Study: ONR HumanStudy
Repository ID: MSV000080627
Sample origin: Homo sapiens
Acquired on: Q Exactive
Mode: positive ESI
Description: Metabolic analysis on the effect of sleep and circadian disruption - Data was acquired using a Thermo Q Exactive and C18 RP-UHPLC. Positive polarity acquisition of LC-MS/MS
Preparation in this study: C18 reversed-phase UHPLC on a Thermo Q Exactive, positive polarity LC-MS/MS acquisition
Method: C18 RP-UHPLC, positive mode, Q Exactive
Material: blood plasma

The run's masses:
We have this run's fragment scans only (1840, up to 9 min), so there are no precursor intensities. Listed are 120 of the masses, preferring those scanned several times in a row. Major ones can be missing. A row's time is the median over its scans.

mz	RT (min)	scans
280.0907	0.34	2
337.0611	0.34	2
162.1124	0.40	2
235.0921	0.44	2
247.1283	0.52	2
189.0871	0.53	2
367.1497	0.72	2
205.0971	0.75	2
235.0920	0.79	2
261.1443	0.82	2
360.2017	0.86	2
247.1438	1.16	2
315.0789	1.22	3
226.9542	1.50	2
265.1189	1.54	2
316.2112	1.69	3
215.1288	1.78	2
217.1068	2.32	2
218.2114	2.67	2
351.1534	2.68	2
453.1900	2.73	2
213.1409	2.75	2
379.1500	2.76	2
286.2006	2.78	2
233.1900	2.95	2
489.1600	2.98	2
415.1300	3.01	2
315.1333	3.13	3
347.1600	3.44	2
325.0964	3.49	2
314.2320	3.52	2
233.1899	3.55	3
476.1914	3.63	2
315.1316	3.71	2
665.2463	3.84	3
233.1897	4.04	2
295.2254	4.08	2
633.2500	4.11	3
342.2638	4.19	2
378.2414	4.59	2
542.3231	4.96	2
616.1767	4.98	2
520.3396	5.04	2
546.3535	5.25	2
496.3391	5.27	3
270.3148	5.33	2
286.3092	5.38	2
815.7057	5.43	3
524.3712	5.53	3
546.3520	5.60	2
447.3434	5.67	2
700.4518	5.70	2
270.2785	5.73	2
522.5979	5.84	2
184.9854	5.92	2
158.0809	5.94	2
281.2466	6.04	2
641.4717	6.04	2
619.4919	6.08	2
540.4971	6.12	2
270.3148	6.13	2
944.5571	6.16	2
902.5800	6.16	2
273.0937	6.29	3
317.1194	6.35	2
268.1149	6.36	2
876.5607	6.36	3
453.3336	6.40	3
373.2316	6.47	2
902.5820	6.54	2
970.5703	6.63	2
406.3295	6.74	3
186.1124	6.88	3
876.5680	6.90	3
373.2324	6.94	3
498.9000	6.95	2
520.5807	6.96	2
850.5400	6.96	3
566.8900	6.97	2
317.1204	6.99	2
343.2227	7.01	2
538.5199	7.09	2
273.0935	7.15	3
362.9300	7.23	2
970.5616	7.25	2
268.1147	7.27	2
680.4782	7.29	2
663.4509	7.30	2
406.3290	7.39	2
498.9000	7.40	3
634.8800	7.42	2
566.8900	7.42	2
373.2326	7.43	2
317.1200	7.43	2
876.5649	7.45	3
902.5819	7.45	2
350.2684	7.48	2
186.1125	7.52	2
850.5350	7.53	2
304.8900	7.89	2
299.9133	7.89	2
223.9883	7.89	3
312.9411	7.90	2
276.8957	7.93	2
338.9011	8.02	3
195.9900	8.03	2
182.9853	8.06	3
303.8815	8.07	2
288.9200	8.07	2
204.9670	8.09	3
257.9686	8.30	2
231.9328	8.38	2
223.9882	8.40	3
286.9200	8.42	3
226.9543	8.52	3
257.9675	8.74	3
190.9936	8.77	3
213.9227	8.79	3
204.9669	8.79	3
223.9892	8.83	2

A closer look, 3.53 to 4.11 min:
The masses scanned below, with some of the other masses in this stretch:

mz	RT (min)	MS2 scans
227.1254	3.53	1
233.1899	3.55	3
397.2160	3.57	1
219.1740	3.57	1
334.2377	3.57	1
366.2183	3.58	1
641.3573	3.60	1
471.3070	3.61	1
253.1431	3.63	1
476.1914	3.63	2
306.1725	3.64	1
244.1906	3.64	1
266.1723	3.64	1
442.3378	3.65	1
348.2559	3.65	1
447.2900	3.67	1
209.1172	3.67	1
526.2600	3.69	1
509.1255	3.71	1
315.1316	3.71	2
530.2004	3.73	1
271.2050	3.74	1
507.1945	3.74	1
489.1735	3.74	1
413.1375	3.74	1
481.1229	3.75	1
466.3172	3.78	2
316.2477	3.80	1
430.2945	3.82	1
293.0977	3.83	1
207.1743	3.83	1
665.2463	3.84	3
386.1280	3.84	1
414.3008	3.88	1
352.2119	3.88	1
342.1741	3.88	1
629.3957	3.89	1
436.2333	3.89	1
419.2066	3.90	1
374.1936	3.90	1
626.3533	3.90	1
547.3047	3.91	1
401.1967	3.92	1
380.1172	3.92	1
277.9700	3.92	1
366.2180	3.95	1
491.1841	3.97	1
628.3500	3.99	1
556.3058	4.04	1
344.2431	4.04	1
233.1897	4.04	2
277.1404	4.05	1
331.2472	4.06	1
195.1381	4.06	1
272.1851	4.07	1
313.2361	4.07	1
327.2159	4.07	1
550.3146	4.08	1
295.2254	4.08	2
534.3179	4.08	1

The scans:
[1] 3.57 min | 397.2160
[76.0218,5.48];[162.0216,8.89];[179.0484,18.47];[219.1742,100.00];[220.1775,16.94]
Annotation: Tentative composition C20H33N2O4S+. Class: Carboxylic acids and derivatives.

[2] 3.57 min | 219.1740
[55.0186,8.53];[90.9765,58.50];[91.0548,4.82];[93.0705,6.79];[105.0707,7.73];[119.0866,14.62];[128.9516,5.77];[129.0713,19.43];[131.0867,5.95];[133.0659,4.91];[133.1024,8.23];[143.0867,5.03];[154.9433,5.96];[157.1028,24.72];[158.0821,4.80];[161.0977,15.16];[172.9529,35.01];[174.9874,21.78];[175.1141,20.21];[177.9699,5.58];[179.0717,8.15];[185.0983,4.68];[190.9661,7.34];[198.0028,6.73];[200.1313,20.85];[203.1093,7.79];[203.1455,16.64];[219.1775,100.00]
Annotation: Fragments with one fitting formula: 105.0707 C8H9+, 93.0705 C7H9+, 91.0548 C7H7+, 55.0186 C3H3O+. No formula scored well. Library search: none.

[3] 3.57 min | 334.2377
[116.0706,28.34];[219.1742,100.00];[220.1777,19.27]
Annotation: C20H32NO3+; most likely C20H31NO3 as [M+H]+. No structure assigned. Class: Carboxylic acids and derivatives.
Chance of each structure for C20H31NO3 [M+H]+: CC(C)(C)c1cc(CN2CCCC2C(=O)O)cc(C(C)(C)C)c1O (in silico), p=0.22; none of these, p=0.78

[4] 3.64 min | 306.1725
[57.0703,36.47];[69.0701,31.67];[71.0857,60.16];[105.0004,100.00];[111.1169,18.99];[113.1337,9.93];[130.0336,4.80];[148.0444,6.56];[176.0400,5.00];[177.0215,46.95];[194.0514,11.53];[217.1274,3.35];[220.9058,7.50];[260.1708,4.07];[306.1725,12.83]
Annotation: The ion is C14H28NO4S+. Class: Carboxylic acids and derivatives.

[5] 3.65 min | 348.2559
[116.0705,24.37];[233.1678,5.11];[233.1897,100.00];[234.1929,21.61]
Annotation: Fragments with one fitting formula: 116.0705 C5H10NO2+. Ranked ion formulas (unconfirmed): C18H38NO3S+ 0.59. The first would be C18H37NO3S as [M+H]+. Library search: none.

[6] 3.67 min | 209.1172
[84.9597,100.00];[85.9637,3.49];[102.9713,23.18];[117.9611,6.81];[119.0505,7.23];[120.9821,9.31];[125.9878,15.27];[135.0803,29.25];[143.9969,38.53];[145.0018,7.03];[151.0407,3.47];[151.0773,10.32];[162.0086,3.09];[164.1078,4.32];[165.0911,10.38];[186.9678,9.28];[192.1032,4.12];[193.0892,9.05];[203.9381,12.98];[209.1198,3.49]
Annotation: Tentative composition C12H17O3+. Some main peaks are unassigned, so the spectrum may be mixed.

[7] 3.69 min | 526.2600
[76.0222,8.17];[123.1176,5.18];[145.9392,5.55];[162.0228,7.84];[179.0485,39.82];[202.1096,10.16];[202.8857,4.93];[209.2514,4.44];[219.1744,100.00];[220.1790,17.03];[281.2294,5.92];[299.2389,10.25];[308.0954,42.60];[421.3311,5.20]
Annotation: C25H40N3O7S+; most likely C25H39N3O7S as [M+H]+. No structure assigned. Class: Carboxylic acids and derivatives.

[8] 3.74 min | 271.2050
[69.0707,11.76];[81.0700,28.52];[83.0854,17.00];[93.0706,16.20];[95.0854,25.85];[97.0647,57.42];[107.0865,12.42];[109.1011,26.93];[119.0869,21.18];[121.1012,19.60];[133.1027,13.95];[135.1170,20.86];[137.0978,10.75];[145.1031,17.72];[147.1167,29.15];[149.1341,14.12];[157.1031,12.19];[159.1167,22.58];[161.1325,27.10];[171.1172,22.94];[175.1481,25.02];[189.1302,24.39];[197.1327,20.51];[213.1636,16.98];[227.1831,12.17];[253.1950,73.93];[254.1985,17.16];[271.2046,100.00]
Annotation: The ion is C19H27O+. Class: Steroids and steroid derivatives.

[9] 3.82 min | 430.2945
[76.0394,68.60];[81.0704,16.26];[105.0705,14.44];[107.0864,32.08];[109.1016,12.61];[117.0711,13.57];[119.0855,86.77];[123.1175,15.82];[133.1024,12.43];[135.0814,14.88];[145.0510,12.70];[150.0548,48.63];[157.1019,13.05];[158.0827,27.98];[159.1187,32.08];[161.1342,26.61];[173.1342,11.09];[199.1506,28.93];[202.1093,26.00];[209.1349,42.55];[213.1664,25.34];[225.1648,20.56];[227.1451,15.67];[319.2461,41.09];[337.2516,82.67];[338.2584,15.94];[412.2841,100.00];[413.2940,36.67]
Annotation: The ion is C26H40NO4+. Class: Steroids and steroid derivatives.

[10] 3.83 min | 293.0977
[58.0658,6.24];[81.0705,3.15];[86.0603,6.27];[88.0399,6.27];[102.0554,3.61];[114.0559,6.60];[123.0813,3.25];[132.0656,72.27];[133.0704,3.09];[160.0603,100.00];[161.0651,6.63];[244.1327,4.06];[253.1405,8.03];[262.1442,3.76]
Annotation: C10H16N2O8, seen as [M+H]+. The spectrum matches EDTA, O=C(O)CN(CCN(CC(=O)O)CC(=O)O)CC(=O)O (MSI level 2). Compound class: Organic acids and derivatives > Carboxylic acids and derivatives.

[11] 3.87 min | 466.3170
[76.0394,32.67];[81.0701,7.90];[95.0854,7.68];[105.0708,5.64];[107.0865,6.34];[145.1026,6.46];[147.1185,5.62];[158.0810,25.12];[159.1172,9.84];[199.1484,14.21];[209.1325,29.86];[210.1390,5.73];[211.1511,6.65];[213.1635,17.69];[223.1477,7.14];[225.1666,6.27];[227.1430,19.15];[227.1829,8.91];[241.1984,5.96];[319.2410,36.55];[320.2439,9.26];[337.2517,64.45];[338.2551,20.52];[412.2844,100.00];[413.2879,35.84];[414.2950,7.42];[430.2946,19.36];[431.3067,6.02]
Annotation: Putatively glycocholic acid (C26H43NO6, [M+H]+): CC(CCC(=O)NCC(=O)O)C1CCC2C3C(O)CC4CC(O)CCC4(C)C3CC(O)C12C. Belongs to Lipids and lipid-like molecules > Steroids and steroid derivatives.

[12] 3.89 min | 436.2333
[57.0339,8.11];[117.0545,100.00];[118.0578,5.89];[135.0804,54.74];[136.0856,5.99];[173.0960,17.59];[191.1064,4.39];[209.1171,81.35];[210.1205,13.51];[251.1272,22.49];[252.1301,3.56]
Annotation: C23H34NO7+; most likely C23H30O7 as [M+NH4]+. No structure assigned. Class: Benzene and substituted derivatives.
Chance of each structure for C23H30O7 [M+NH4]+: CC(=O)OCC(O)COc1ccc(C(C)(C)c2ccc(OCC(O)CO)cc2)cc1 (in silico), p=0.20; CC(=O)OC(CO)COc1ccc(C(C)(C)c2ccc(OCC(O)CO)cc2)cc1 (in silico), p=0.04; none of these, p=0.76

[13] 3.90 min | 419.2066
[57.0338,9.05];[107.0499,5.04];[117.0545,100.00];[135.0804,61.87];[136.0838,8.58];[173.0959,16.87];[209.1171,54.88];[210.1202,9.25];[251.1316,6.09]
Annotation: Comes out with scan 12, and together they fit one molecule, C23H30O7, as [M+NH4]+ there and [M+H]+ here. So this ion is probably C23H31O7+.
Chance of each structure for C23H30O7 [M+H]+: CC(=O)OCC(O)COc1ccc(C(C)(C)c2ccc(OCC(O)CO)cc2)cc1 (in silico), p=0.14; CC(=O)OC(CO)COc1ccc(C(C)(C)c2ccc(OCC(O)CO)cc2)cc1 (in silico), p=0.05; none of these, p=0.81

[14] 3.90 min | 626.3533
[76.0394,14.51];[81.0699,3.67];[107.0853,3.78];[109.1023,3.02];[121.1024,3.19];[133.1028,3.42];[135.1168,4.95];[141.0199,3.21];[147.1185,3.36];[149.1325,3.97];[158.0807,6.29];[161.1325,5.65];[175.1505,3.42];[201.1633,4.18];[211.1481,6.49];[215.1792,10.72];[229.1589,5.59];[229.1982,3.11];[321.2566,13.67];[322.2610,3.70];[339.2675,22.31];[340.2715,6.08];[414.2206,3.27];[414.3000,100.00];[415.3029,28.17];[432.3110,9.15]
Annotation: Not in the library, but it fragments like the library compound (CC(CCC(=O)O)C1CCC2C3CCC4CC(OC5OC(C(=O)O)C(O)C(O)C5O)CCC4(C)C3CC(O)C12C) offset by +57.0215 = +C2H3NO. Ion C32H52NO11+, neutral C32H51NO11. The link is tentative.

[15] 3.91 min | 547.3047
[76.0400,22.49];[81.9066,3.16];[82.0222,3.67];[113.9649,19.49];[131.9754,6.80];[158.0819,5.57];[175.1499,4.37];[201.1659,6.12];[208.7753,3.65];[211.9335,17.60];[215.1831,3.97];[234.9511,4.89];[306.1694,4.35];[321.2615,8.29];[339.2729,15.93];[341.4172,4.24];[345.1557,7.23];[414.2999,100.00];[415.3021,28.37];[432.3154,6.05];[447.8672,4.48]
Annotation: C26H47N2O8S+; most likely C26H43NO8S as [M+NH4]+. No structure assigned. Class: Steroids and steroid derivatives.
Chance of each structure for C26H43NO8S [M+NH4]+: CC(CCC(=O)NCC(=O)O)C1CCC2C3C(O)CC4CC(OS(=O)(=O)O)CCC4(C)C3CCC12C, p=0.13; glycochenodeoxycholic acid 7-sulfate, CC(CCC(=O)NCC(=O)O)C1CCC2C3C(OS(=O)(=O)O)CC4CC(O)CCC4(C)C3CCC12C, p=0.07; glycodeoxycholic acid 3-sulfate, CC(CCC(=O)NCC(=O)O)C1CCC2C3CCC4CC(OS(=O)(=O)O)CCC4(C)C3CC(O)C12C, p=0.04; none of these, p=0.76

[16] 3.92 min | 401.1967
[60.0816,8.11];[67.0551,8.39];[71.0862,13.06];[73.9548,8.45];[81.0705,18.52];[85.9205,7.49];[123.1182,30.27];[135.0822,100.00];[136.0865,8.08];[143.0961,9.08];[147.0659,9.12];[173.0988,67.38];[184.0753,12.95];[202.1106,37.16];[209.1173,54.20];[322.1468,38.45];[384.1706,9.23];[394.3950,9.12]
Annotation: Comes out with scan 12, and the two masses fit one molecule, C23H30O7, as [M+NH4]+ there and [M+H-H2O]+ here. That would make the ion C23H29O6+.

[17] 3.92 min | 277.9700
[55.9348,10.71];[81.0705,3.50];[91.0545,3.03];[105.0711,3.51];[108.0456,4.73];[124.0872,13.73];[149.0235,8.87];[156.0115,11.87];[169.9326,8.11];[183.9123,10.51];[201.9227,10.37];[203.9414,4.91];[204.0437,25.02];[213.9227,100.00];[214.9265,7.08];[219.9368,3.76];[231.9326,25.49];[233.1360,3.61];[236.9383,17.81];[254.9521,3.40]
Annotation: Reads as inorganic or metal-containing ion.

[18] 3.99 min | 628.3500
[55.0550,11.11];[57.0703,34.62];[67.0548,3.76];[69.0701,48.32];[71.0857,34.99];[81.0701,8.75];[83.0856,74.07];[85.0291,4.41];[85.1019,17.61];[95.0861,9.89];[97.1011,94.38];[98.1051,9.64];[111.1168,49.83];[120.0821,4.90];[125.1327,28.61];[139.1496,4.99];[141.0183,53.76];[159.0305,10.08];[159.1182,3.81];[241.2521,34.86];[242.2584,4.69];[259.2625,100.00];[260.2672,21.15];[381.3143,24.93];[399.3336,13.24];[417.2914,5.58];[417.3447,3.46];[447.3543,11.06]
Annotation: C28H54NO14+; most likely C28H50O14 as [M+NH4]+. No structure assigned. Class: Fatty Acyls.

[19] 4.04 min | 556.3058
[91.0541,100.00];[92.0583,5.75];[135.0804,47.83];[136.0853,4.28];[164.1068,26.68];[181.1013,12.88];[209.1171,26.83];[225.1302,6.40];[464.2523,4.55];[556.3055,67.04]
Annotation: C35H42NO5+; most likely C35H41NO5 as [M+H]+. No structure assigned. Class: Benzene and substituted derivatives.
Chance of each structure for C35H41NO5 [M+H]+: CC(C)(c1ccc(OCC(O)CO)cc1)c1ccc(OCC(O)CN(Cc2ccccc2)Cc2ccccc2)cc1 (in silico), p=0.11; CC(C)(c1ccc(OCC(O)CNCc2ccccc2)cc1)c1ccc(OCC(O)COCc2ccccc2)cc1 (in silico), p=0.10; none of these, p=0.79

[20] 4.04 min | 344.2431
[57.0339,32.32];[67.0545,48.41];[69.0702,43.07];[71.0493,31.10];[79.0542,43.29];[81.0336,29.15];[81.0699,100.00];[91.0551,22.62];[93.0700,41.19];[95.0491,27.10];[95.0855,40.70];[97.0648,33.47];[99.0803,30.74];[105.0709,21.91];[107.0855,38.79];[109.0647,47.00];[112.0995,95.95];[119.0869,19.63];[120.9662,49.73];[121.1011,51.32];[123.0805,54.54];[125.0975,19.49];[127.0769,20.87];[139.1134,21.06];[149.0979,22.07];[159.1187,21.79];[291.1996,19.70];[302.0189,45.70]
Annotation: C18H34NO5+; most likely C18H30O5 as [M+NH4]+. No structure assigned.
Chance of each structure for C18H30O5 [M+NH4]+: CCC1OC1CC1OC1CC1OC1CCCCCCCC(=O)O, p=0.10; none of these, p=0.90

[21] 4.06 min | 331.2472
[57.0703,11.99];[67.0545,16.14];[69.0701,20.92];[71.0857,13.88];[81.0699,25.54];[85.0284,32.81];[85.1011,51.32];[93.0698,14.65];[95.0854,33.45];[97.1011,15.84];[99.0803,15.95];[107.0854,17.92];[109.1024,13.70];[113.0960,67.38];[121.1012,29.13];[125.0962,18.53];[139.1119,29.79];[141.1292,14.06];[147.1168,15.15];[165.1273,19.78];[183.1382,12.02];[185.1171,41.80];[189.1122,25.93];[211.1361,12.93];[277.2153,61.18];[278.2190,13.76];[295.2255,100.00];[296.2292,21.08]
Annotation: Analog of FA 18:1;O2; mass difference +15.9949, +O. That gives C18H34O5 ([M+H]+). The scaffold is a hypothesis.

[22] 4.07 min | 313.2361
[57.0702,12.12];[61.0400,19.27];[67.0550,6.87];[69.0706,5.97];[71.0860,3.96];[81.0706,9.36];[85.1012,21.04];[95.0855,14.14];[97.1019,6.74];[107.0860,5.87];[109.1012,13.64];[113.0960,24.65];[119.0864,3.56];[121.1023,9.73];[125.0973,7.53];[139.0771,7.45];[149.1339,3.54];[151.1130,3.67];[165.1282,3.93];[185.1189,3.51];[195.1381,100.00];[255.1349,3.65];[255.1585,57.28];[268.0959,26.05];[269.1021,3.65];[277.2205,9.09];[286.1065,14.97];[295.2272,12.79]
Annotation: Tentative composition C18H33O4+. This scan alone may not settle the call.

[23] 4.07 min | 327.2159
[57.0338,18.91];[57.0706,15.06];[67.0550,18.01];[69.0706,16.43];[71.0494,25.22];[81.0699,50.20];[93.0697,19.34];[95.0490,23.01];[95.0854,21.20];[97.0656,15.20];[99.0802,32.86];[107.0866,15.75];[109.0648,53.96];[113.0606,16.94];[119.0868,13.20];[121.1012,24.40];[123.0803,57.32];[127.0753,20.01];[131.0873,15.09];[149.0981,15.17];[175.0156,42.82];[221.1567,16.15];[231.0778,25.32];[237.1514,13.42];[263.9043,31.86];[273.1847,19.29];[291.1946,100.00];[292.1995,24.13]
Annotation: Appears at about the same time as scan 20, and together they fit one molecule, C18H30O5, as [M+NH4]+ there and [M+H]+ here. The ion is then C18H31O5+.

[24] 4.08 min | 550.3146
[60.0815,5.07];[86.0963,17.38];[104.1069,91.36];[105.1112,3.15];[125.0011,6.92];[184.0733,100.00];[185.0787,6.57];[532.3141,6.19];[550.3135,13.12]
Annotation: The ion is C26H49NO9P+. Class: Glycerophospholipids.

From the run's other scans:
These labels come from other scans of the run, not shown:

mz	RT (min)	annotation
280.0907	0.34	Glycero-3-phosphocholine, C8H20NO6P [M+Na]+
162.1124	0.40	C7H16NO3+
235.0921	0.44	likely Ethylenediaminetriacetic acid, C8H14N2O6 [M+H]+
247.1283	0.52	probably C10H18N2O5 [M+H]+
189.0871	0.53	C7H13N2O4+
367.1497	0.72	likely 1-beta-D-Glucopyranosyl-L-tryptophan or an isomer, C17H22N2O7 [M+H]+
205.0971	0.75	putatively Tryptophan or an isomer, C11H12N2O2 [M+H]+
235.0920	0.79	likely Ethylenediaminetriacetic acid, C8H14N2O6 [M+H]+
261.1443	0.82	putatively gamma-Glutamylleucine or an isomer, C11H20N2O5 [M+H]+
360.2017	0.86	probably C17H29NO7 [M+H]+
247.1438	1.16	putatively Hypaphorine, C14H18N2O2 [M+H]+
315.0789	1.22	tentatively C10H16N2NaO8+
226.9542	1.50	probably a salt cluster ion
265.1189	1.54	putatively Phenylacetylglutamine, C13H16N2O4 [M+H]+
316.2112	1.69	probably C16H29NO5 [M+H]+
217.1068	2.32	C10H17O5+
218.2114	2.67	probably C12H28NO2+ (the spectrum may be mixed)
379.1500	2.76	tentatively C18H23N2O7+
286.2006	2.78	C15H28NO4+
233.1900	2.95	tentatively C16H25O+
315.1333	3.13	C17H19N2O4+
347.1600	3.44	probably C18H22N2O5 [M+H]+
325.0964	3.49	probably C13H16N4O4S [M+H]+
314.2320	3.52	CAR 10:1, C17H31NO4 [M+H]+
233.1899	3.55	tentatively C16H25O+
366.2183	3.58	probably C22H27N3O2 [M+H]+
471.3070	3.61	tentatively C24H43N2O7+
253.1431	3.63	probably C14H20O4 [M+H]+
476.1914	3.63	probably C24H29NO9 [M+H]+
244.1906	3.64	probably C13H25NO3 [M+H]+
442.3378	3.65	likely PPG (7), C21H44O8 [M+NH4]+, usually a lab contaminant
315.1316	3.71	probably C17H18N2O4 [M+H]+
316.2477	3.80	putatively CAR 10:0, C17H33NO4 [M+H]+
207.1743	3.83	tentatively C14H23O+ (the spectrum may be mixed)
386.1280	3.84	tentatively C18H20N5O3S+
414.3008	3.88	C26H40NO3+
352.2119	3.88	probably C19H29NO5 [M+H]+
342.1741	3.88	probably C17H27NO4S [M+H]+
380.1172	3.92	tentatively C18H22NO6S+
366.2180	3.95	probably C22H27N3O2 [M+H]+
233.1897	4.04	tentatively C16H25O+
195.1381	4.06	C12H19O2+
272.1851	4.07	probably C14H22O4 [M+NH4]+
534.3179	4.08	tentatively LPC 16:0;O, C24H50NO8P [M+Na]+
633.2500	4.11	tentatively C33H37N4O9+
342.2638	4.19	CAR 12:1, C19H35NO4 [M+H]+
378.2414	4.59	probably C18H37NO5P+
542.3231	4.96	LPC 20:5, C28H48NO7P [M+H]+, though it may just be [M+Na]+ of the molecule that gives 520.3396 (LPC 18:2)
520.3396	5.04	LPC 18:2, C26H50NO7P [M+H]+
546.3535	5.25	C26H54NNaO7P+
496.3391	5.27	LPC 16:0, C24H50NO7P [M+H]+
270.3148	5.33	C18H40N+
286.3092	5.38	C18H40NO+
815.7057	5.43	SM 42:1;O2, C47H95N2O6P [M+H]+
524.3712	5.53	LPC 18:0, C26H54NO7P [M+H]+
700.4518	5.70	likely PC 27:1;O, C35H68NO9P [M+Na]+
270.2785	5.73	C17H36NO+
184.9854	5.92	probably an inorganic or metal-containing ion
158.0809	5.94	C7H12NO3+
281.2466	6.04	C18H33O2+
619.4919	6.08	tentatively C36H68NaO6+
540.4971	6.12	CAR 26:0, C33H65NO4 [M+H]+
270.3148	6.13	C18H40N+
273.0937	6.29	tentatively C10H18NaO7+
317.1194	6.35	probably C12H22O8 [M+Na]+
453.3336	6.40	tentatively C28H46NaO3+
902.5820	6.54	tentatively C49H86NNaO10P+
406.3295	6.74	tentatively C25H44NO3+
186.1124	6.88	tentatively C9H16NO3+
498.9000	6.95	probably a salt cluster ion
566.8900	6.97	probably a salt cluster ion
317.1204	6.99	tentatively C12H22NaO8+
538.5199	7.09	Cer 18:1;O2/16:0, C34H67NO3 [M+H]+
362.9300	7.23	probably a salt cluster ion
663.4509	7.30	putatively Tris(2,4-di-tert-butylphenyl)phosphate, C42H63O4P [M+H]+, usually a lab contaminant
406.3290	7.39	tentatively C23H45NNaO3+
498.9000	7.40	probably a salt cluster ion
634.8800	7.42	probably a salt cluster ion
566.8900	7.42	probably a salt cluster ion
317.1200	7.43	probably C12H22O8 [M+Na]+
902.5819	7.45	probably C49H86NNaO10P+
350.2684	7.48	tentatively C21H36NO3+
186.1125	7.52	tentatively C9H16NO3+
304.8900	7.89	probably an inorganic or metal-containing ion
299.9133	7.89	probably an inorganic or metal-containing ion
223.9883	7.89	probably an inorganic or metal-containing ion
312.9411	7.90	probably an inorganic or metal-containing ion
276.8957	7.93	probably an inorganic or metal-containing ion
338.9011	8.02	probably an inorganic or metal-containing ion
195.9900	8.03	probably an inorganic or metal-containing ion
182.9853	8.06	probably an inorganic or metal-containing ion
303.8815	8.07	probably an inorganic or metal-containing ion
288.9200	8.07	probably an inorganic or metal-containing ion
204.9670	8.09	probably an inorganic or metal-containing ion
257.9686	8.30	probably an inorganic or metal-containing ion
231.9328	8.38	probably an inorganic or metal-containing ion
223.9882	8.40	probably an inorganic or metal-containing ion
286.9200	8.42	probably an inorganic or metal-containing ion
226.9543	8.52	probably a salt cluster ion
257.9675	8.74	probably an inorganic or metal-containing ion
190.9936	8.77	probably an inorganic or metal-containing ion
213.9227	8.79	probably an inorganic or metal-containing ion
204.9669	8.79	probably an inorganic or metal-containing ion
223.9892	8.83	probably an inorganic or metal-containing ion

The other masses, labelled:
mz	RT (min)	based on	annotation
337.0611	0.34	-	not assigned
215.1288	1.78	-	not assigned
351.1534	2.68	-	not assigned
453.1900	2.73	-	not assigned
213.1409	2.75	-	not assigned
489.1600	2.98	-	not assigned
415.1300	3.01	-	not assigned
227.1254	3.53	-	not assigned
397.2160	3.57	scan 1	tentatively C20H33N2O4S+
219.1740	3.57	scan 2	not assigned
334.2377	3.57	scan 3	probably C20H31NO3 [M+H]+
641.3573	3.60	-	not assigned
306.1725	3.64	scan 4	C14H28NO4S+
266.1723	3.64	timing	probably [M+Na]+ of the molecule that gives 244.1906 (C13H25NO3)
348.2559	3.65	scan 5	not assigned
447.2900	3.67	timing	probably [M+Na]+ of the molecule that gives 442.3378 (likely PPG (7)), usually a lab contaminant
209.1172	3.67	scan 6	tentatively C12H17O3+ (the spectrum may be mixed)
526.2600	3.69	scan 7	probably C25H39N3O7S [M+H]+
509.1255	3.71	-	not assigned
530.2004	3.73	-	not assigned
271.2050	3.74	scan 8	C19H27O+
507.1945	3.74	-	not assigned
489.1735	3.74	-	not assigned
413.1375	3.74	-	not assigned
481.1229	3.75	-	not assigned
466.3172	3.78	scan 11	putatively glycocholic acid, C26H43NO6 [M+H]+
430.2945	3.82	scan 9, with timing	probably [M+H-2H2O]+ of the molecule that gives 466.3172 (putatively glycocholic acid)
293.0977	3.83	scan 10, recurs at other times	putatively EDTA, C10H16N2O8 [M+H]+, usually a lab contaminant (perhaps background, or a peak's tail)
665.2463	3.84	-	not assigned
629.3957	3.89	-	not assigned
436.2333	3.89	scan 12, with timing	probably [M+NH4]+ of the molecule that gives 419.2066 (C23H30O7)
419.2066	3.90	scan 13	probably C23H30O7 [M+H]+
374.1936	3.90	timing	probably [M+Na]+ of the molecule that gives 352.2119 (C19H29NO5)
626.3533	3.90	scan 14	C32H52NO11+
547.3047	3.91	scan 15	probably C26H43NO8S [M+NH4]+
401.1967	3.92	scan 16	tentatively C23H29O6+ (the spectrum may be mixed)
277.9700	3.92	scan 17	probably an inorganic or metal-containing ion
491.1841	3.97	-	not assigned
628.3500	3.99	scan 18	probably C28H50O14 [M+NH4]+
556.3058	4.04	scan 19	probably C35H41NO5 [M+H]+
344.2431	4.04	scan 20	probably C18H30O5 [M+NH4]+
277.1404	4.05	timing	probably [M+Na]+ of the molecule that gives 272.1851 (C14H22O4)
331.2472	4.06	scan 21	probably C18H34O5 [M+H]+
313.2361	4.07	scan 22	tentatively C18H33O4+
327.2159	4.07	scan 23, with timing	probably [M+H]+ of the molecule that gives 344.2431 (C18H30O5)
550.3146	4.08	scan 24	C26H49NO9P+
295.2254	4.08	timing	probably [M+H-2H2O]+ of the molecule that gives 331.2472 (C18H34O5)
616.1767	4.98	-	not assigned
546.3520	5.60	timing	probably [M+Na]+ of the molecule that gives 524.3712 (LPC 18:0)
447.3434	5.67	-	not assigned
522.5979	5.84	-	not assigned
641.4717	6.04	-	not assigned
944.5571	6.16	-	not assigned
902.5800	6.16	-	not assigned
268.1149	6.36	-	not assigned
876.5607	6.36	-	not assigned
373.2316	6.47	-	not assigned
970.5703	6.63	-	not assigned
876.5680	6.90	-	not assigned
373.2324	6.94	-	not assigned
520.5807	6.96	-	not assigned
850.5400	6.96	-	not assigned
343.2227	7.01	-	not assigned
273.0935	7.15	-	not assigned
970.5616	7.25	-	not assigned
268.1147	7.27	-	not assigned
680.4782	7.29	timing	probably [M+NH4]+ of the molecule that gives 663.4509 (putatively Tris(2,4-di-tert-butylphenyl)phosphate), usually a lab contaminant
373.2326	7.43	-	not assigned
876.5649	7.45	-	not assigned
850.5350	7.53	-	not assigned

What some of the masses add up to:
- At 3.64 min, 2 masses probably come from one molecule, C13H25NO3: 244.1906 [M+H]+ and 266.1723 [M+Na]+.
- At 3.65 min, 2 masses probably come from one molecule, likely PPG (7) (C21H44O8), usually a lab contaminant: 442.3378 [M+NH4]+ and 447.2900 [M+Na]+.
- At 3.78 min, 2 masses probably come from one molecule, putatively glycocholic acid (C26H43NO6): 466.3172 [M+H]+ and 430.2945 [M+H-2H2O]+.
- At 3.88 min, 2 masses probably come from one molecule, C19H29NO5: 352.2119 [M+H]+ and 374.1936 [M+Na]+.
- At 3.90 min, 2 masses probably come from one molecule, C23H30O7: 419.2066 [M+H]+ and 436.2333 [M+NH4]+.
- At 4.04 min, 2 masses probably come from one molecule, C18H30O5: 344.2431 [M+NH4]+ and 327.2159 [M+H]+.
- At 4.06 min, 2 masses probably come from one molecule, C18H34O5: 331.2472 [M+H]+ and 295.2254 [M+H-2H2O]+.
- At 4.07 min, 2 masses probably come from one molecule, C14H22O4: 272.1851 [M+NH4]+ and 277.1404 [M+Na]+.
- At 5.53 min, 2 masses probably come from one molecule, LPC 18:0 (C26H54NO7P): 524.3712 [M+H]+ and 546.3520 [M+Na]+.
- At 7.30 min, 2 masses probably come from one molecule, putatively Tris(2,4-di-tert-butylphenyl)phosphate (C42H63O4P), usually a lab contaminant: 663.4509 [M+H]+ and 680.4782 [M+NH4]+.